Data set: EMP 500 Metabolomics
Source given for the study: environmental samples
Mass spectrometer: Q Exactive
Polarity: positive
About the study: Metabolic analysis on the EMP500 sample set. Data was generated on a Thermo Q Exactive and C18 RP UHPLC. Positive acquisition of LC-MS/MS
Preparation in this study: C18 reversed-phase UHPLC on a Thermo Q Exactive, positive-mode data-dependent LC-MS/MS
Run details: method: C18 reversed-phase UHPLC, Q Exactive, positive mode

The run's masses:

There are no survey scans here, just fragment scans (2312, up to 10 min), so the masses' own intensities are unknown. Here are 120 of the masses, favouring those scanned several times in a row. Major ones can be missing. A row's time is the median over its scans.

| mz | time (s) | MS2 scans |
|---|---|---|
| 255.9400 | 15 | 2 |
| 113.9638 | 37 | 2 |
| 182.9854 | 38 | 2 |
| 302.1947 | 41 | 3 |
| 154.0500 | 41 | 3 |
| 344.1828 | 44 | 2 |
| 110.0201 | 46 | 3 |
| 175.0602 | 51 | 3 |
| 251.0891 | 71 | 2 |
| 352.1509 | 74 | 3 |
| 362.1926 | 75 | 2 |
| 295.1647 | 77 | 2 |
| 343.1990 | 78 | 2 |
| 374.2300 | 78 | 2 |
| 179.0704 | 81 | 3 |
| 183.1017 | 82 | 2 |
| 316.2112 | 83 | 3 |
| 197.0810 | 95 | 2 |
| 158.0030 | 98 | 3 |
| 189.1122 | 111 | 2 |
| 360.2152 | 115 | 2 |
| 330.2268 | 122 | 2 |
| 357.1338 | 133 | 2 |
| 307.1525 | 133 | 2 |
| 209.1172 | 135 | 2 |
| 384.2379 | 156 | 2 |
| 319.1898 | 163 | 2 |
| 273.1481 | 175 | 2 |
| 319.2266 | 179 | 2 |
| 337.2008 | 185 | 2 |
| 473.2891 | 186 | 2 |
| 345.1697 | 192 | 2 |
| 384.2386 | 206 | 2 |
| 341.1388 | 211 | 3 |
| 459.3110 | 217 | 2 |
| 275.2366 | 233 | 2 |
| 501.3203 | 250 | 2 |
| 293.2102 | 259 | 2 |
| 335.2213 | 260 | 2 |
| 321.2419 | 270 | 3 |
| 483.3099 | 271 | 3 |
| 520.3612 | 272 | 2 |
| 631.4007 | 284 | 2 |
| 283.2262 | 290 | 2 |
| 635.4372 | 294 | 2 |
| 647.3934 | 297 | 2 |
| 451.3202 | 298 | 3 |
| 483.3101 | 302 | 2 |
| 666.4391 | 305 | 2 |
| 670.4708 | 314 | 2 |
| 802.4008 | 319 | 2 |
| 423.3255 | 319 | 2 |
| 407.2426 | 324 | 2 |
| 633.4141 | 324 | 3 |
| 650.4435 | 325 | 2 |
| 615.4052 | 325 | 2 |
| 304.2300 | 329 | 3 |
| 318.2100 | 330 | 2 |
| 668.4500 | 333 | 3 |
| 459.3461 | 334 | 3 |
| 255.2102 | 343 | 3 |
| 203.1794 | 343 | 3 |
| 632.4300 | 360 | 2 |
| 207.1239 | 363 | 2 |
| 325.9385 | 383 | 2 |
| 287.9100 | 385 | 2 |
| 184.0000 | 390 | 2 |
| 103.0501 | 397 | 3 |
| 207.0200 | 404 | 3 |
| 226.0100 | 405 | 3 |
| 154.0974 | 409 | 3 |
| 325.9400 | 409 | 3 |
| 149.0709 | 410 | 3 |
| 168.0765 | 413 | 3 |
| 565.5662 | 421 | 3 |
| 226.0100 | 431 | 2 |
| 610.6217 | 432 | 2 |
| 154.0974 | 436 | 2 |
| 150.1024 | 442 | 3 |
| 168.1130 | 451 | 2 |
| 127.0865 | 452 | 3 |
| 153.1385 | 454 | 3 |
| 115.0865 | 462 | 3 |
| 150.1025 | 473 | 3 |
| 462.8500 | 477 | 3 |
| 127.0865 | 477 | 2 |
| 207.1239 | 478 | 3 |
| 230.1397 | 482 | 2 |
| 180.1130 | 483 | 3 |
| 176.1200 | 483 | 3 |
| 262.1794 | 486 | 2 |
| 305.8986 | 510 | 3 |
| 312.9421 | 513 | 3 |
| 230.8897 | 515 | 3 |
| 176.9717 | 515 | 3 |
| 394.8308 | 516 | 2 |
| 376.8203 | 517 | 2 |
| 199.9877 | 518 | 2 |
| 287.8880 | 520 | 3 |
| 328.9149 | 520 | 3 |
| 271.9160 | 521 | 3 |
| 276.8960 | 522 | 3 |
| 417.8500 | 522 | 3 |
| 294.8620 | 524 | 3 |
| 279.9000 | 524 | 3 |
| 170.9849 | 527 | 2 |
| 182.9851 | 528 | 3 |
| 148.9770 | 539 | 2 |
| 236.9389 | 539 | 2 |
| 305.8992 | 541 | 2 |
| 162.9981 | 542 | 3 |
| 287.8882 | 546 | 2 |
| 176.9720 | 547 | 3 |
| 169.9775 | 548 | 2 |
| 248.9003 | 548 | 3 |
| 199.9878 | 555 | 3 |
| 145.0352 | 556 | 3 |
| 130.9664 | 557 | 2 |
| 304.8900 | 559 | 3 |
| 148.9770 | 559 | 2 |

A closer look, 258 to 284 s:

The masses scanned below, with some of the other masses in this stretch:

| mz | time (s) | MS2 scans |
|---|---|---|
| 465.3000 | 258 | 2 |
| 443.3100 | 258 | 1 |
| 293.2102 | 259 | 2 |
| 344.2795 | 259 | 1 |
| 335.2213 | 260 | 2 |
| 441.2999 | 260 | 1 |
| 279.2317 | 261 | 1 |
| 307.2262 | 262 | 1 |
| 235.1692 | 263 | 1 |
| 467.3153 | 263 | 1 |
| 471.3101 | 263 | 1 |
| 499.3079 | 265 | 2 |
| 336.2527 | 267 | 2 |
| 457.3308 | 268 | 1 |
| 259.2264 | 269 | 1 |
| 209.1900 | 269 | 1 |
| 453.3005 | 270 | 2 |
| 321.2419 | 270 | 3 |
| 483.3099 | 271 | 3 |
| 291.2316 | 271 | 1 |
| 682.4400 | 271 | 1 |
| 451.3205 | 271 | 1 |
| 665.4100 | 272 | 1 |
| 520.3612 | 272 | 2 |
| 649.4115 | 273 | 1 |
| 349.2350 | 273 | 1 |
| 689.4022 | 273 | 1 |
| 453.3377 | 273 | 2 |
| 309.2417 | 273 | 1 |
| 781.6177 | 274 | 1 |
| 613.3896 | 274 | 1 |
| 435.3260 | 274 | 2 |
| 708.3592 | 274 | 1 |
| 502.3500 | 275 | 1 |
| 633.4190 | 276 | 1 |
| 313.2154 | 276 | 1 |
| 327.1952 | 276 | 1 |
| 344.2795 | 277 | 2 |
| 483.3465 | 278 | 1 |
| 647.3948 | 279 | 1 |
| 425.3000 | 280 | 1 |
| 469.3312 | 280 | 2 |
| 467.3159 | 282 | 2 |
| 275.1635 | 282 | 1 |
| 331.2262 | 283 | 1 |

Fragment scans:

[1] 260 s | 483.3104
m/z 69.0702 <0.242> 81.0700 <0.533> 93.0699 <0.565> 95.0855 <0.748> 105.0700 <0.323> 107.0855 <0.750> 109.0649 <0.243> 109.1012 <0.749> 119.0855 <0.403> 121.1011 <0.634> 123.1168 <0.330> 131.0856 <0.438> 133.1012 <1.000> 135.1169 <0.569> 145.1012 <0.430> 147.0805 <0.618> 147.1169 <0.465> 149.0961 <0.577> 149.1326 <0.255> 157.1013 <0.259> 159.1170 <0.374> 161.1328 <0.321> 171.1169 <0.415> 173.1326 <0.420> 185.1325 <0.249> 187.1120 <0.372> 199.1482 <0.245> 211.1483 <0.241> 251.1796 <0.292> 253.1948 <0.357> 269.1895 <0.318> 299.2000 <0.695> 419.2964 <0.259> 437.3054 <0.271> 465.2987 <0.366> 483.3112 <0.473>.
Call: Best ion formula, uncertain: C30H43O5+. Another ion of the same compound would help confirm this. Estimated probability 0.86.
Fragment ions:
- 69.0702 C5H9+
- 81.0700 C6H9+
- 93.0699 C7H9+
- 95.0855 C7H11+
- 105.0700 C8H9+
- 107.0855 C8H11+
- 109.0649 C7H9O+
- 109.1012 C8H13+
- 119.0855 C9H11+
- 123.1168 C9H15+
- 135.1169 C10H15+
- 147.0805 C10H11O+
- 149.0961 C10H13O+
- 149.1326 C11H17+
- 157.1013 C12H13+
- 161.1328 C12H17+
- 171.1169 C13H15+
- 173.1326 C13H17+
- 185.1325 C14H17+
- 187.1120 C13H15O+
- 199.1482 C15H19+
- 211.1483 C16H19+
- 251.1796 C19H23+
- 253.1948 C19H25+
- 269.1895 C19H25O+
- 299.2000 C20H27O2+
- 419.2964 C29H39O2+ loss of CH2O2 + H2O
- 437.3054 C29H41O3+ loss of CH2O2
- 465.2987 C30H41O4+ loss of H2O
- 483.3112 precursor

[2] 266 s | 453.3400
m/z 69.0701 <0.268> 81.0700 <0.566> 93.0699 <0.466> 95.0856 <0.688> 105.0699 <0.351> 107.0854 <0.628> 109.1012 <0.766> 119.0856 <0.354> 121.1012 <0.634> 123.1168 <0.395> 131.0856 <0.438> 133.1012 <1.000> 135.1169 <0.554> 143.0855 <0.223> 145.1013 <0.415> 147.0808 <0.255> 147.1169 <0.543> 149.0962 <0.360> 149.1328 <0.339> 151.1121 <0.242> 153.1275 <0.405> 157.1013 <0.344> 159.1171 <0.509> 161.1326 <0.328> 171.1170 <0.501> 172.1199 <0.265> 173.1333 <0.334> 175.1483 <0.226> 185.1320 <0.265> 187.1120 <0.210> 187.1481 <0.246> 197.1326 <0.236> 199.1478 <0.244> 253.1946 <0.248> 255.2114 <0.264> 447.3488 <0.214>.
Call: Formula candidates: C27H49O3S+ 0.36; C23H49O8+ 0.12. By mass alone: 173.1333 C13H17+, 171.1170 C13H15+, 161.1326 C12H17+, 157.1013 C12H13+, 153.1275 C10H17O+, 151.1121 C10H15O+, 149.1328 C11H17+, 149.0962 C10H13O+, 143.0855 C11H11+, 135.1169 C10H15+, 123.1168 C9H15+, 119.0856 C9H11+, 109.1012 C8H13+, 107.0854 C8H11+, 105.0699 C8H9+, 95.0856 C7H11+, 93.0699 C7H9+, 81.0700 C6H9+, 69.0701 C5H9+.

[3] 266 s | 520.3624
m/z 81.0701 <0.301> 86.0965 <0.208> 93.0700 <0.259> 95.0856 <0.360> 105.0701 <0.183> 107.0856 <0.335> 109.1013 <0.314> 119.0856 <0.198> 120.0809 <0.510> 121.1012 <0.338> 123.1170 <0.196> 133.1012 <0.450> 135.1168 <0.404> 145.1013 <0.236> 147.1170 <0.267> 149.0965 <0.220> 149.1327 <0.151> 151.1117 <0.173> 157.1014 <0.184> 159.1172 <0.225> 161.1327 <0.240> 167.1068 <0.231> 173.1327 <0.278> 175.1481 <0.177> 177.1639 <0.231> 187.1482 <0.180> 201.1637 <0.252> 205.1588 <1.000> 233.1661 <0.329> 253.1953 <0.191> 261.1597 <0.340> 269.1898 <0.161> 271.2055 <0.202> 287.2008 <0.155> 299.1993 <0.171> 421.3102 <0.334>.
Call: Composition C30H50NO6+; not identified further. Estimated probability 1.00.
Fragment ions:
- 81.0701 C6H9+
- 93.0700 C7H9+
- 95.0856 C7H11+
- 105.0701 C8H9+
- 107.0856 C8H11+
- 109.1013 C8H13+
- 119.0856 C9H11+
- 123.1170 C9H15+
- 135.1168 C10H15+
- 149.0965 C10H13O+
- 149.1327 C11H17+
- 151.1117 C10H15O+
- 157.1014 C12H13+
- 161.1327 C12H17+
- 167.1068 C10H15O2+
- 173.1327 C13H17+
- 175.1481 C13H19+
- 177.1639 C13H21+
- 187.1482 C14H19+
- 201.1637 C15H21+
- 205.1588 C14H21O+
- 253.1953 C19H25+
- 269.1898 C19H25O+
- 271.2055 C19H27O+
- 287.2008 C19H27O2+
- 299.1993 C20H27O2+
- 421.3102 C29H41O2+

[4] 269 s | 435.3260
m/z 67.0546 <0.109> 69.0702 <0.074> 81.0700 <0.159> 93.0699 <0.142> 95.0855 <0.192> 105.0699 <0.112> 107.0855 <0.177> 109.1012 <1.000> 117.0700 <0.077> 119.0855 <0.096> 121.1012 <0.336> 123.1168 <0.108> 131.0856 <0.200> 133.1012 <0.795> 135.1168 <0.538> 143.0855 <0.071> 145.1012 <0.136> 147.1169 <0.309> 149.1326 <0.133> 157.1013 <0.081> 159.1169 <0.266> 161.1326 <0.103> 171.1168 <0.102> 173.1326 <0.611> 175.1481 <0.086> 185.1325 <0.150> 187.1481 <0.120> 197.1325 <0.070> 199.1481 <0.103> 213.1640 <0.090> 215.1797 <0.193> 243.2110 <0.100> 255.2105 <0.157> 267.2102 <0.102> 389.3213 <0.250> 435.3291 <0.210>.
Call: Composition C30H43O2+; not identified further. Estimated probability 1.00.
Fragment ions:
- 67.0546 C5H7+
- 69.0702 C5H9+
- 81.0700 C6H9+
- 93.0699 C7H9+
- 95.0855 C7H11+
- 105.0699 C8H9+
- 107.0855 C8H11+
- 109.1012 C8H13+
- 117.0700 C9H9+
- 119.0855 C9H11+
- 123.1168 C9H15+
- 135.1168 C10H15+
- 143.0855 C11H11+
- 149.1326 C11H17+
- 157.1013 C12H13+
- 161.1326 C12H17+
- 171.1168 C13H15+
- 173.1326 C13H17+
- 175.1481 C13H19+
- 185.1325 C14H17+
- 187.1481 C14H19+
- 197.1325 C15H17+
- 199.1481 C15H19+
- 213.1640 C16H21+
- 215.1797 C16H23+
- 243.2110 C18H27+
- 255.2105 C19H27+
- 267.2102 C20H27+
- 389.3213 C29H41+ loss of CH2O2
- 435.3291 precursor

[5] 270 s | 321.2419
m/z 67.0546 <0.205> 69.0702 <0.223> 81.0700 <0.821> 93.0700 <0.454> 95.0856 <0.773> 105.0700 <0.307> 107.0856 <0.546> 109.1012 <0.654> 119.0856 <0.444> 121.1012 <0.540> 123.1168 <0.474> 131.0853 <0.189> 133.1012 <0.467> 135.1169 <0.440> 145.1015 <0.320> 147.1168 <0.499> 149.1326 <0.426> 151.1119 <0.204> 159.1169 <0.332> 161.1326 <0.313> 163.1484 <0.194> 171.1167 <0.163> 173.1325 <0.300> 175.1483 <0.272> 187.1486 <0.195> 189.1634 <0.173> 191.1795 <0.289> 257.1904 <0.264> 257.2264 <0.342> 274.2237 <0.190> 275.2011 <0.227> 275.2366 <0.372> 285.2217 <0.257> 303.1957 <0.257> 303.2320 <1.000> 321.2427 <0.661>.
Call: Composition C20H33O3+; not identified further. Estimated probability 1.00.
Fragment ions:
- 67.0546 C5H7+
- 69.0702 C5H9+
- 81.0700 C6H9+
- 93.0700 C7H9+
- 95.0856 C7H11+
- 105.0700 C8H9+
- 107.0856 C8H11+
- 109.1012 C8H13+
- 119.0856 C9H11+
- 123.1168 C9H15+
- 135.1169 C10H15+
- 149.1326 C11H17+
- 151.1119 C10H15O+
- 161.1326 C12H17+
- 163.1484 C12H19+
- 171.1167 C13H15+
- 173.1325 C13H17+
- 175.1483 C13H19+
- 187.1486 C14H19+
- 189.1634 C14H21+
- 191.1795 C14H23+
- 257.1904 C18H25O+
- 257.2264 C19H29+ loss of CH2O2 + H2O
- 275.2011 C18H27O2+ loss of C2H6O
- 275.2366 C19H31O+ loss of CH2O2
- 285.2217 C20H29O+ loss of 2 H2O
- 303.2320 C20H31O2+ loss of H2O
- 321.2427 precursor

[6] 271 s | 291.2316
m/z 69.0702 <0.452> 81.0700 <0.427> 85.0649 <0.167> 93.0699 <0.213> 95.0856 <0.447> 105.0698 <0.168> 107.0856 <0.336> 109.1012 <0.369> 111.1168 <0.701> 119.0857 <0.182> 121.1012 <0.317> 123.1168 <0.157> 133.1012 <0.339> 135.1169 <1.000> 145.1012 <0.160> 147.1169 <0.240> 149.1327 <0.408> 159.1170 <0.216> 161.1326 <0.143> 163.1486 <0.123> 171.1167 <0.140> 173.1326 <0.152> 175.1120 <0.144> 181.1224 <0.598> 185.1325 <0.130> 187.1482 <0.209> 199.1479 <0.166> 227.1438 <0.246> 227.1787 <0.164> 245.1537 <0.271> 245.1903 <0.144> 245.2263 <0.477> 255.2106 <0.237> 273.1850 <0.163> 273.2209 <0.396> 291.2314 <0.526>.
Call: Composition C19H31O2+; not identified further. Estimated probability 1.00.
Fragment ions:
- 69.0702 C5H9+
- 81.0700 C6H9+
- 85.0649 C5H9O+
- 93.0699 C7H9+
- 95.0856 C7H11+
- 105.0698 C8H9+
- 107.0856 C8H11+
- 109.1012 C8H13+
- 111.1168 C8H15+
- 119.0857 C9H11+
- 123.1168 C9H15+
- 135.1169 C10H15+
- 149.1327 C11H17+
- 161.1326 C12H17+
- 163.1486 C12H19+
- 173.1326 C13H17+
- 175.1120 C12H15O+
- 181.1224 C11H17O2+
- 187.1482 C14H19+
- 227.1787 C17H23+
- 245.1903 C17H25O+ loss of C2H6O
- 245.2263 C18H29+ loss of CH2O2
- 255.2106 C19H27+ loss of 2 H2O
- 273.2209 C19H29O+ loss of H2O
- 291.2314 precursor

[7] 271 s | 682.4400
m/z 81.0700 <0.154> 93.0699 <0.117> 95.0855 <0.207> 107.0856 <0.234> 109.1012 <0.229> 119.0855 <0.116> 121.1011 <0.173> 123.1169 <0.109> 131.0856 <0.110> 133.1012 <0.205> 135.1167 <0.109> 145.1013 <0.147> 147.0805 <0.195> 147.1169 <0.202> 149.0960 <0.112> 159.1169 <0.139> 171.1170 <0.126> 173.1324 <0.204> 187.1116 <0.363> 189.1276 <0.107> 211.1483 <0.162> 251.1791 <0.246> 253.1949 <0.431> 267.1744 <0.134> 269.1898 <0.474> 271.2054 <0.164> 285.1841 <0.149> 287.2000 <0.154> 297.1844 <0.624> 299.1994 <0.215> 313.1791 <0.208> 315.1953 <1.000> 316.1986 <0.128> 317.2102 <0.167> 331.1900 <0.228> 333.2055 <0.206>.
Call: Formula candidates: C33H64NO13+ 0.11. By mass alone: 173.1324 C13H17+, 171.1170 C13H15+, 135.1167 C10H15+, 123.1169 C9H15+, 119.0855 C9H11+, 109.1012 C8H13+, 107.0856 C8H11+, 95.0855 C7H11+, 93.0699 C7H9+, 81.0700 C6H9+.

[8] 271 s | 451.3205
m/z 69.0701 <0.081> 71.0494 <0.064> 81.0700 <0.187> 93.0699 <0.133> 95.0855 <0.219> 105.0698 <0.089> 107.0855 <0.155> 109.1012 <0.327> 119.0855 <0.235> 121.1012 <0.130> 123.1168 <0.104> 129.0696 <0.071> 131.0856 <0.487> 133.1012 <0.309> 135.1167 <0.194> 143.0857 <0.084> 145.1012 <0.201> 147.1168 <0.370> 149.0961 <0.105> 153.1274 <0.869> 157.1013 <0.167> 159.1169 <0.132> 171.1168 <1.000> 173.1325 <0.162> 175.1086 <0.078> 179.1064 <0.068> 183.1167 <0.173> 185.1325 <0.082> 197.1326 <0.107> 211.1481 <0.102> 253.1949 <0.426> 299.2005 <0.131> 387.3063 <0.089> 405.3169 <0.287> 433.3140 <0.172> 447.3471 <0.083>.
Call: Composition C30H43O3+; not identified further. Estimated probability 1.00. Likely class: Prenol lipids.
Fragment ions:
- 69.0701 C5H9+
- 71.0494 C4H7O+
- 81.0700 C6H9+
- 93.0699 C7H9+
- 95.0855 C7H11+
- 105.0698 C8H9+
- 107.0855 C8H11+
- 109.1012 C8H13+
- 119.0855 C9H11+
- 123.1168 C9H15+
- 129.0696 C10H9+
- 135.1167 C10H15+
- 143.0857 C11H11+
- 149.0961 C10H13O+
- 153.1274 C10H17O+
- 157.1013 C12H13+
- 171.1168 C13H15+
- 173.1325 C13H17+
- 179.1064 C11H15O2+
- 183.1167 C14H15+
- 185.1325 C14H17+
- 197.1326 C15H17+
- 211.1481 C16H19+
- 253.1949 C19H25+
- 299.2005 C20H27O2+
- 387.3063 C29H39+ loss of CH2O2 + H2O
- 405.3169 C29H41O+ loss of CH2O2

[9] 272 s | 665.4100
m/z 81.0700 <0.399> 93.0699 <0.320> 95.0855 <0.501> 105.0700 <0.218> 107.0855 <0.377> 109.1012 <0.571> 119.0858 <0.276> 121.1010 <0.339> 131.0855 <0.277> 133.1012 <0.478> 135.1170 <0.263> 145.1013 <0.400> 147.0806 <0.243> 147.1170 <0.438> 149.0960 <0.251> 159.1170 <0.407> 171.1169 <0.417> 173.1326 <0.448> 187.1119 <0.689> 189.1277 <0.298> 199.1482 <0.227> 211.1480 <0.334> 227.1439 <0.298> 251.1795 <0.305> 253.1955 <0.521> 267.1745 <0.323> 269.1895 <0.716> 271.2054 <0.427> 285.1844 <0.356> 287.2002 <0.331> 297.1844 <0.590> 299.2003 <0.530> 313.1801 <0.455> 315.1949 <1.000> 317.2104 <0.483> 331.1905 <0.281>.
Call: Formula candidates: C33H61O13+ 0.59. The first would be C33H60O13 as [M+H]+. Assuming C33H61O13+: assigned product ions: 331.1905 C20H27O4+, 317.2104 C20H29O3+, 315.1949 C20H27O3+, 313.1801 C20H25O3+, 299.2003 C20H27O2+, 297.1844 C20H25O2+, 287.2002 C19H27O2+, 285.1844 C19H25O2+, 271.2054 C19H27O+, 269.1895 C19H25O+, 267.1745 C19H23O+, 253.1955 C19H25+, 251.1795 C19H23+, 227.1439 C16H19O+, 211.1480 C16H19+, 199.1482 C15H19+, 189.1277 C13H17O+, 187.1119 C13H15O+, 173.1326 C13H17+, 171.1169 C13H15+, 149.0960 C10H13O+, 147.0806 C10H11O+, 135.1170 C10H15+, 119.0858 C9H11+, 109.1012 C8H13+, 107.0855 C8H11+, 105.0700 C8H9+, 95.0855 C7H11+, 93.0699 C7H9+, 81.0700 C6H9+.

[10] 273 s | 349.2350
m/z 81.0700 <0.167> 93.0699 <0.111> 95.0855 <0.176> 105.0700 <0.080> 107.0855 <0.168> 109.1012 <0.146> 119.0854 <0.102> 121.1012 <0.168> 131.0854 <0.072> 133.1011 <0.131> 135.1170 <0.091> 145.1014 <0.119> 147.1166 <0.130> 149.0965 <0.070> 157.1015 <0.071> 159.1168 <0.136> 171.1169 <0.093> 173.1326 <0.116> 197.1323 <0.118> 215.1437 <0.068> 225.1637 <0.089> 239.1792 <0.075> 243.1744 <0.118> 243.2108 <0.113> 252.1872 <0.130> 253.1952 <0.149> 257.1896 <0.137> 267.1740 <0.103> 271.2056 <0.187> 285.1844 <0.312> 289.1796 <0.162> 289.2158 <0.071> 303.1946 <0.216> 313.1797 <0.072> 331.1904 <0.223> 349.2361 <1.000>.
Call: C21H33O4+; most likely C21H32O4 as [M+H]+. No structure assigned. Estimated probability 0.71.
Chance of each structure:
- Alfadolone, CC12CC(=O)C3C(CCC4CC(O)CCC43C)C1CCC2C(=O)CO as [M+H]+ 0.24
- CC(=O)C1(O)CCC2C3CCC4CC(O)CCC4(C)C3C(=O)CC21C as [M+H]+ 0.11
- CC12CCCCC1CCC1C2C2CC3(C(O)O2)C(C(=O)CO)CCC13 as [M+H]+ 0.07
- CC12CCC(O)CC1CCC1C2C(O)CC2(C)C1CCC2(O)C(=O)CO as [M+H-H2O]+ 0.07
- CC(=O)C1CCC2C3CCC4CC(O)C(O)CC4(C)C3C(=O)CC12C as [M+H]+ 0.05
- something else 0.46
Fragment ions:
- 81.0700 C6H9+
- 93.0699 C7H9+
- 95.0855 C7H11+
- 105.0700 C8H9+
- 107.0855 C8H11+
- 109.1012 C8H13+
- 119.0854 C9H11+
- 135.1170 C10H15+
- 149.0965 C10H13O+
- 157.1015 C12H13+
- 171.1169 C13H15+
- 173.1326 C13H17+
- 215.1437 C15H19O+
- 239.1792 C18H23+
- 243.1744 C17H23O+
- 243.2108 C18H27+
- 252.1872 C19H24+•
- 253.1952 C19H25+
- 257.1896 C18H25O+ loss of C3H8O3
- 267.1740 C19H23O+
- 271.2056 C19H27O+ loss of C2H6O3
- 285.1844 C19H25O2+
- 289.1796 C18H25O3+ loss of C3H8O
- 289.2158 C19H29O2+ loss of C2H4O2
- 303.1946 C19H27O3+ loss of C2H6O
- 349.2361 precursor

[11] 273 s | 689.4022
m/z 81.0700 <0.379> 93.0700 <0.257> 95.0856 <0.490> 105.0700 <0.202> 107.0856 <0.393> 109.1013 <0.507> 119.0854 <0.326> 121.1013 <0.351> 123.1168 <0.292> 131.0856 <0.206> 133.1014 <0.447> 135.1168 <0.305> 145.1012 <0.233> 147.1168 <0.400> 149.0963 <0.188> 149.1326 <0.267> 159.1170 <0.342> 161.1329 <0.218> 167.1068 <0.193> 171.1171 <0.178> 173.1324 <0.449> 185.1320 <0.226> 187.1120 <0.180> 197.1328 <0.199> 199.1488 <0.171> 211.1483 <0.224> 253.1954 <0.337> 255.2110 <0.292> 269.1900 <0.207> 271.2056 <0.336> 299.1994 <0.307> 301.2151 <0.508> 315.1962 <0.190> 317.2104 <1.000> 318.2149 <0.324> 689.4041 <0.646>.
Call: Formula candidates: C42H57O8+ 0.21. By mass alone: 173.1324 C13H17+, 171.1171 C13H15+, 161.1329 C12H17+, 149.1326 C11H17+, 149.0963 C10H13O+, 135.1168 C10H15+, 123.1168 C9H15+, 119.0854 C9H11+, 109.1013 C8H13+, 107.0856 C8H11+, 105.0700 C8H9+, 95.0856 C7H11+, 93.0700 C7H9+, 81.0700 C6H9+.

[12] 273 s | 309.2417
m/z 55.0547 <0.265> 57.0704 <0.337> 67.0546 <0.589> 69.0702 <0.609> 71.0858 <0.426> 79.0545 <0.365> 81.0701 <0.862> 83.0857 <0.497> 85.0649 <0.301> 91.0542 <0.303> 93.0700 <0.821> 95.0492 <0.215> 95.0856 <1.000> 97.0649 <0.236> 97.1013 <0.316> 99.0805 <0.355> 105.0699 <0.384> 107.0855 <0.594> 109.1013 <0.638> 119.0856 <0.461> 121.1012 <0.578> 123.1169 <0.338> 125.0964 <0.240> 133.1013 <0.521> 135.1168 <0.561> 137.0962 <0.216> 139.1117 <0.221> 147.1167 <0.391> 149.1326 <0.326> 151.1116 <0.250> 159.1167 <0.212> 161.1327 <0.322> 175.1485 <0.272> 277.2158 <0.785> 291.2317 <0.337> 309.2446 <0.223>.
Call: Likely the lipid FA 18:3;O methyl ester (C19H32O3, [M+H]+). Estimated probability 0.72.
Fragment ions:
- 55.0547 C4H7+
- 57.0704 C4H9+
- 67.0546 C5H7+
- 69.0702 C5H9+
- 71.0858 C5H11+
- 79.0545 C6H7+
- 81.0701 C6H9+
- 83.0857 C6H11+
- 85.0649 C5H9O+
- 91.0542 C7H7+
- 93.0700 C7H9+
- 95.0492 C6H7O+
- 95.0856 C7H11+
- 97.0649 C6H9O+
- 97.1013 C7H13+
- 99.0805 C6H11O+
- 105.0699 C8H9+
- 107.0855 C8H11+
- 109.1013 C8H13+
- 119.0856 C9H11+
- 123.1169 C9H15+
- 125.0964 C8H13O+
- 135.1168 C10H15+
- 137.0962 C9H13O+
- 139.1117 C9H15O+
- 149.1326 C11H17+
- 151.1116 C10H15O+
- 161.1327 C12H17+
- 175.1485 C13H19+
- 277.2158 C18H29O2+ loss of CH4O
- 291.2317 C19H31O2+ loss of H2O
- 309.2446 precursor

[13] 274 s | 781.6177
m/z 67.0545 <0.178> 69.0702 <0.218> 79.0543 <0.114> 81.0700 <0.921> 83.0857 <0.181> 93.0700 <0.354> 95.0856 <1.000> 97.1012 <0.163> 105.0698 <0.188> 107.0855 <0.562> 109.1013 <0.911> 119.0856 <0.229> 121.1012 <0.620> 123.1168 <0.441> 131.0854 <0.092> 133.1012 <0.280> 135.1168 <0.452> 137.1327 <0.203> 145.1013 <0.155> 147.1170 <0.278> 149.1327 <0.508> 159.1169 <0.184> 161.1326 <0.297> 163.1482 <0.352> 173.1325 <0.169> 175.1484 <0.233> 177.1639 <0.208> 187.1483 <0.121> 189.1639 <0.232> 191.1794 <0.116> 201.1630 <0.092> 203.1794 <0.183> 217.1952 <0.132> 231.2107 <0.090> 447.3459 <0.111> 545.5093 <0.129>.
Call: By mass alone: 173.1325 C13H17+, 163.1482 C12H19+, 161.1326 C12H17+, 149.1327 C11H17+, 137.1327 C10H17+, 135.1168 C10H15+, 123.1168 C9H15+, 119.0856 C9H11+, 109.1013 C8H13+, 107.0855 C8H11+, 105.0698 C8H9+, 97.1012 C7H13+, 95.0856 C7H11+, 93.0700 C7H9+, 83.0857 C6H11+, 81.0700 C6H9+, 79.0543 C6H7+, 69.0702 C5H9+, 67.0545 C5H7+.

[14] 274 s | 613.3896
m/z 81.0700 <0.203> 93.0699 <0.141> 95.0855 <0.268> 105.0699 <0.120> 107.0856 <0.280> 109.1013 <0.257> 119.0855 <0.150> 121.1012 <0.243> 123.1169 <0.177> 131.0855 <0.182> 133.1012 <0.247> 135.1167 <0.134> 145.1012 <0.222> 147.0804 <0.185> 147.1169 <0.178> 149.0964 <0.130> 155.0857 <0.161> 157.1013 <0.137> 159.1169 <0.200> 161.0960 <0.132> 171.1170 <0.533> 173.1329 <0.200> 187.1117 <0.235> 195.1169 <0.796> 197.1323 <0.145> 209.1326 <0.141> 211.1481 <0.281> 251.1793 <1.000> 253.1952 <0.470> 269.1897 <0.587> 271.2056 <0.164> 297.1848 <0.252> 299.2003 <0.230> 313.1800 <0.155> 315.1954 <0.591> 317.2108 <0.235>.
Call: Formula candidates: C40H53O5+ 0.50; C28H57N2O12+ 0.11. By mass alone: 173.1329 C13H17+, 171.1170 C13H15+, 157.1013 C12H13+, 155.0857 C12H11+, 149.0964 C10H13O+, 135.1167 C10H15+, 123.1169 C9H15+, 119.0855 C9H11+, 109.1013 C8H13+, 107.0856 C8H11+, 105.0699 C8H9+, 95.0855 C7H11+, 93.0699 C7H9+, 81.0700 C6H9+.

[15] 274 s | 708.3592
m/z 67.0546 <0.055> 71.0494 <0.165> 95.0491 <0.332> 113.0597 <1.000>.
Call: Formula candidates: C36H54NO13+ 0.56. The first would be C36H50O13 as [M+NH4]+. Assuming C36H54NO13+: assigned product ions: 113.0597 C6H9O2+, 95.0491 C6H7O+, 71.0494 C4H7O+, 67.0546 C5H7+.

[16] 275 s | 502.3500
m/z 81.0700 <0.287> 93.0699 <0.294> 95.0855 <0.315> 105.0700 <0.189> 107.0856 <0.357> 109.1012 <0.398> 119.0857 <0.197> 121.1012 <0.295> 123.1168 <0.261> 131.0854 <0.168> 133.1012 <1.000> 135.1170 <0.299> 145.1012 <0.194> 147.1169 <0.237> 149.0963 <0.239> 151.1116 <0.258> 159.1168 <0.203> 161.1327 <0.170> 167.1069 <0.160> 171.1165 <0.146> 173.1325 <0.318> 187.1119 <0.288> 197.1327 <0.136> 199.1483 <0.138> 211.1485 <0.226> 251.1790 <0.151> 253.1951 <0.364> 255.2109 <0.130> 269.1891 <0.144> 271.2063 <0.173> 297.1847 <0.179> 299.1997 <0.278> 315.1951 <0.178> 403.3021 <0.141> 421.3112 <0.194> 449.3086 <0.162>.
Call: C30H48NO5+; most likely C30H44O5 as [M+NH4]+. No structure assigned. Estimated probability 0.98.
Fragment ions:
- 81.0700 C6H9+
- 93.0699 C7H9+
- 95.0855 C7H11+
- 105.0700 C8H9+
- 107.0856 C8H11+
- 109.1012 C8H13+
- 119.0857 C9H11+
- 123.1168 C9H15+
- 135.1170 C10H15+
- 149.0963 C10H13O+
- 151.1116 C10H15O+
- 161.1327 C12H17+
- 167.1069 C10H15O2+
- 171.1165 C13H15+
- 173.1325 C13H17+
- 187.1119 C13H15O+
- 197.1327 C15H17+
- 199.1483 C15H19+
- 211.1485 C16H19+
- 251.1790 C19H23+
- 253.1951 C19H25+
- 255.2109 C19H27+
- 269.1891 C19H25O+
- 271.2063 C19H27O+
- 297.1847 C20H25O2+
- 299.1997 C20H27O2+
- 315.1951 C20H27O3+
- 421.3112 C29H41O2+

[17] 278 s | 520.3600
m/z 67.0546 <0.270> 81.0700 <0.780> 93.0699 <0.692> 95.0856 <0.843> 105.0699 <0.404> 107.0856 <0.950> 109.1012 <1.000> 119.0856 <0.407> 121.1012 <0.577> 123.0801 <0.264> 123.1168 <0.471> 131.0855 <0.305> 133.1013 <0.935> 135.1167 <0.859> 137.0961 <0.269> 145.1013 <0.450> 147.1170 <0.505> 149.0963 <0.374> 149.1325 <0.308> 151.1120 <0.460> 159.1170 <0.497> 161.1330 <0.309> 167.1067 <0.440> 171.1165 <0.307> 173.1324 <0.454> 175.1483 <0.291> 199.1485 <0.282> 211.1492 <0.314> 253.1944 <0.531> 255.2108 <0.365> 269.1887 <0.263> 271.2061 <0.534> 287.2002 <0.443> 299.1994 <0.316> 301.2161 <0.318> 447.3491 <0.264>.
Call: C30H50NO6+; most likely C30H46O6 as [M+NH4]+. No structure assigned. Estimated probability 0.97.
Fragment ions:
- 67.0546 C5H7+
- 81.0700 C6H9+
- 93.0699 C7H9+
- 95.0856 C7H11+
- 105.0699 C8H9+
- 107.0856 C8H11+
- 109.1012 C8H13+
- 119.0856 C9H11+
- 123.0801 C8H11O+
- 123.1168 C9H15+
- 135.1167 C10H15+
- 137.0961 C9H13O+
- 149.0963 C10H13O+
- 149.1325 C11H17+
- 151.1120 C10H15O+
- 161.1330 C12H17+
- 167.1067 C10H15O2+
- 171.1165 C13H15+
- 173.1324 C13H17+
- 175.1483 C13H19+
- 199.1485 C15H19+
- 211.1492 C16H19+
- 253.1944 C19H25+
- 255.2108 C19H27+
- 271.2061 C19H27O+
- 287.2002 C19H27O2+
- 299.1994 C20H27O2+
- 301.2161 C20H29O2+
- 447.3491 C28H47O4+ loss of C2H3NO2

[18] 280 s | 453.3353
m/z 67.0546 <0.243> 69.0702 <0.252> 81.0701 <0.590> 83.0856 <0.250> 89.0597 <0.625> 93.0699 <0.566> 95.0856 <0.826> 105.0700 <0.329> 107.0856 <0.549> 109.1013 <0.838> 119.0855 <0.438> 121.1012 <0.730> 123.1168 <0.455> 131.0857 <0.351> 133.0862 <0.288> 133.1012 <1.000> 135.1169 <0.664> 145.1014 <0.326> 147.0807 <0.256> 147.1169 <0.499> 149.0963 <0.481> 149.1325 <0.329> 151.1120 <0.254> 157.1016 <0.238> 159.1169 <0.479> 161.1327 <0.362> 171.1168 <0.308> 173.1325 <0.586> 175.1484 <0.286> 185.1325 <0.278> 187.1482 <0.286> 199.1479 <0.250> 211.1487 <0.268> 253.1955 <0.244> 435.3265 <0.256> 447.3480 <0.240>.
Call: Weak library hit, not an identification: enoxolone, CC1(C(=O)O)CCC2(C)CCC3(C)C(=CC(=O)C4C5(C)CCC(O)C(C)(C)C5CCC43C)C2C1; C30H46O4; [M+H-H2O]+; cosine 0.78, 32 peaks. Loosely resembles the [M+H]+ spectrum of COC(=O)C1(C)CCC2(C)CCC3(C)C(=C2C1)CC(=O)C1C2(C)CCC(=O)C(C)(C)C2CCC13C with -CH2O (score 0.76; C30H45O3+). Losses from the precursor: H2O to 435.3265. By mass alone: 173.1325 C13H17+, 171.1168 C13H15+, 161.1327 C12H17+, 157.1016 C12H13+, 151.1120 C10H15O+, 149.1325 C11H17+, 149.0963 C10H13O+, 135.1169 C10H15+, 123.1168 C9H15+, 119.0855 C9H11+, 109.1013 C8H13+, 107.0856 C8H11+, 105.0700 C8H9+, 95.0856 C7H11+, 93.0699 C7H9+, 89.0597 C4H9O2+, 83.0856 C6H11+, 81.0701 C6H9+, 69.0702 C5H9+, 67.0546 C5H7+. Often a marker: 89.0597 (polyethylene glycol unit); isomers are possible.

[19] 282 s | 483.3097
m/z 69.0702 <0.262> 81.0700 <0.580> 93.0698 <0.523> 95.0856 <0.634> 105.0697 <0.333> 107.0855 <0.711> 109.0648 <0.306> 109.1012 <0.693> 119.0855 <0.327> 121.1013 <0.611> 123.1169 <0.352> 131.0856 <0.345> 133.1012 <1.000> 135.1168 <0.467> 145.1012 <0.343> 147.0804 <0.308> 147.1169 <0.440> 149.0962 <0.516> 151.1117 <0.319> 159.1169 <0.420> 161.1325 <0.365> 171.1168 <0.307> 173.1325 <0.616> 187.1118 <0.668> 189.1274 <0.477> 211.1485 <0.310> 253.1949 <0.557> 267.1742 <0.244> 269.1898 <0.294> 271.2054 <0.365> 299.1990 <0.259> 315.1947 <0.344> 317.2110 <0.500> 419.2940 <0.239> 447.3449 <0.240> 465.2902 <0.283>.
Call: Best ion formula, uncertain: C30H43O5+. Another ion of the same compound would help confirm this. Estimated probability 0.84.
Fragment ions:
- 69.0702 C5H9+
- 81.0700 C6H9+
- 93.0698 C7H9+
- 95.0856 C7H11+
- 105.0697 C8H9+
- 107.0855 C8H11+
- 109.0648 C7H9O+
- 109.1012 C8H13+
- 119.0855 C9H11+
- 123.1169 C9H15+
- 135.1168 C10H15+
- 147.0804 C10H11O+
- 149.0962 C10H13O+
- 151.1117 C10H15O+
- 161.1325 C12H17+
- 171.1168 C13H15+
- 173.1325 C13H17+
- 187.1118 C13H15O+
- 189.1274 C13H17O+
- 211.1485 C16H19+
- 253.1949 C19H25+
- 267.1742 C19H23O+
- 269.1898 C19H25O+
- 271.2054 C19H27O+
- 315.1947 C20H27O3+
- 317.2110 C20H29O3+
- 419.2940 C29H39O2+ loss of CH2O2 + H2O

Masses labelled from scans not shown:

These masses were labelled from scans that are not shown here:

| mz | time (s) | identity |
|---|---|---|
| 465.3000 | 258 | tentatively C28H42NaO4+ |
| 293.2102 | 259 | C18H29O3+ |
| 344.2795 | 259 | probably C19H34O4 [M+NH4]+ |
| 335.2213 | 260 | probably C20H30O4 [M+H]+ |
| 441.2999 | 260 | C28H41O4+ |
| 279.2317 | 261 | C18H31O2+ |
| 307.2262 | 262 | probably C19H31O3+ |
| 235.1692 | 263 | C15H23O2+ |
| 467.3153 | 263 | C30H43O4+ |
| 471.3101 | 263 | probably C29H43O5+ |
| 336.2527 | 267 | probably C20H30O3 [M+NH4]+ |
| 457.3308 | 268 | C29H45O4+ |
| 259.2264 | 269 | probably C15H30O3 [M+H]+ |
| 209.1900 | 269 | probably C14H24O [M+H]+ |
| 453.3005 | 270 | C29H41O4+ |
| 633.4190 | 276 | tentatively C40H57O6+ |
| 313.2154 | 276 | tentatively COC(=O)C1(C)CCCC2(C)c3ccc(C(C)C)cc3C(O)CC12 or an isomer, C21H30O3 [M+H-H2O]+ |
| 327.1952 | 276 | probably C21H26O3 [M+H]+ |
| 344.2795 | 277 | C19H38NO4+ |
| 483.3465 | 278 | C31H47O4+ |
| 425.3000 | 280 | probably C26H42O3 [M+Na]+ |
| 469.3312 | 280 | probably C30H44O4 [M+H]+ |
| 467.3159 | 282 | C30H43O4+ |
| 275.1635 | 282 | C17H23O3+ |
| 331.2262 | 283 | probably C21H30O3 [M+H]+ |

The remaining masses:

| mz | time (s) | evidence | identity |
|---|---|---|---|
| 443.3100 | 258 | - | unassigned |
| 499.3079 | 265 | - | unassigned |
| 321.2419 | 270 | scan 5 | C20H33O3+ |
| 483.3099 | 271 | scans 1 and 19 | tentatively C30H43O5+ |
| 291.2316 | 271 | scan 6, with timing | probably [M+H-H2O]+ of the molecule that gives 309.2417 (likely FA 18:3;O methyl ester) |
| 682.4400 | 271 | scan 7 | unassigned |
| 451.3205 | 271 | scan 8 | C30H43O3+ |
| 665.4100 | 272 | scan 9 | unassigned |
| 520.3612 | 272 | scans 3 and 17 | probably C30H46O6 [M+NH4]+ |
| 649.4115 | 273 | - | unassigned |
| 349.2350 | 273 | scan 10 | probably C21H32O4 [M+H]+ |
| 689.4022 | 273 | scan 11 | unassigned |
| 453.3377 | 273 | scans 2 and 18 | unassigned |
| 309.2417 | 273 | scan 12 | likely FA 18:3;O methyl ester, C19H32O3 [M+H]+ |
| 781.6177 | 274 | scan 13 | unassigned |
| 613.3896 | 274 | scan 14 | unassigned |
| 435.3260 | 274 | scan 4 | C30H43O2+ |
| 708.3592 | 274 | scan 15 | unassigned |
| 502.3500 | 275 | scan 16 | probably C30H44O5 [M+NH4]+ |
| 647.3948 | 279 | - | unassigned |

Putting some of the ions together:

- At 273 s, 2 masses probably come from one molecule, likely FA 18:3;O methyl ester (C19H32O3): 309.2417 [M+H]+ and 291.2316 [M+H-H2O]+.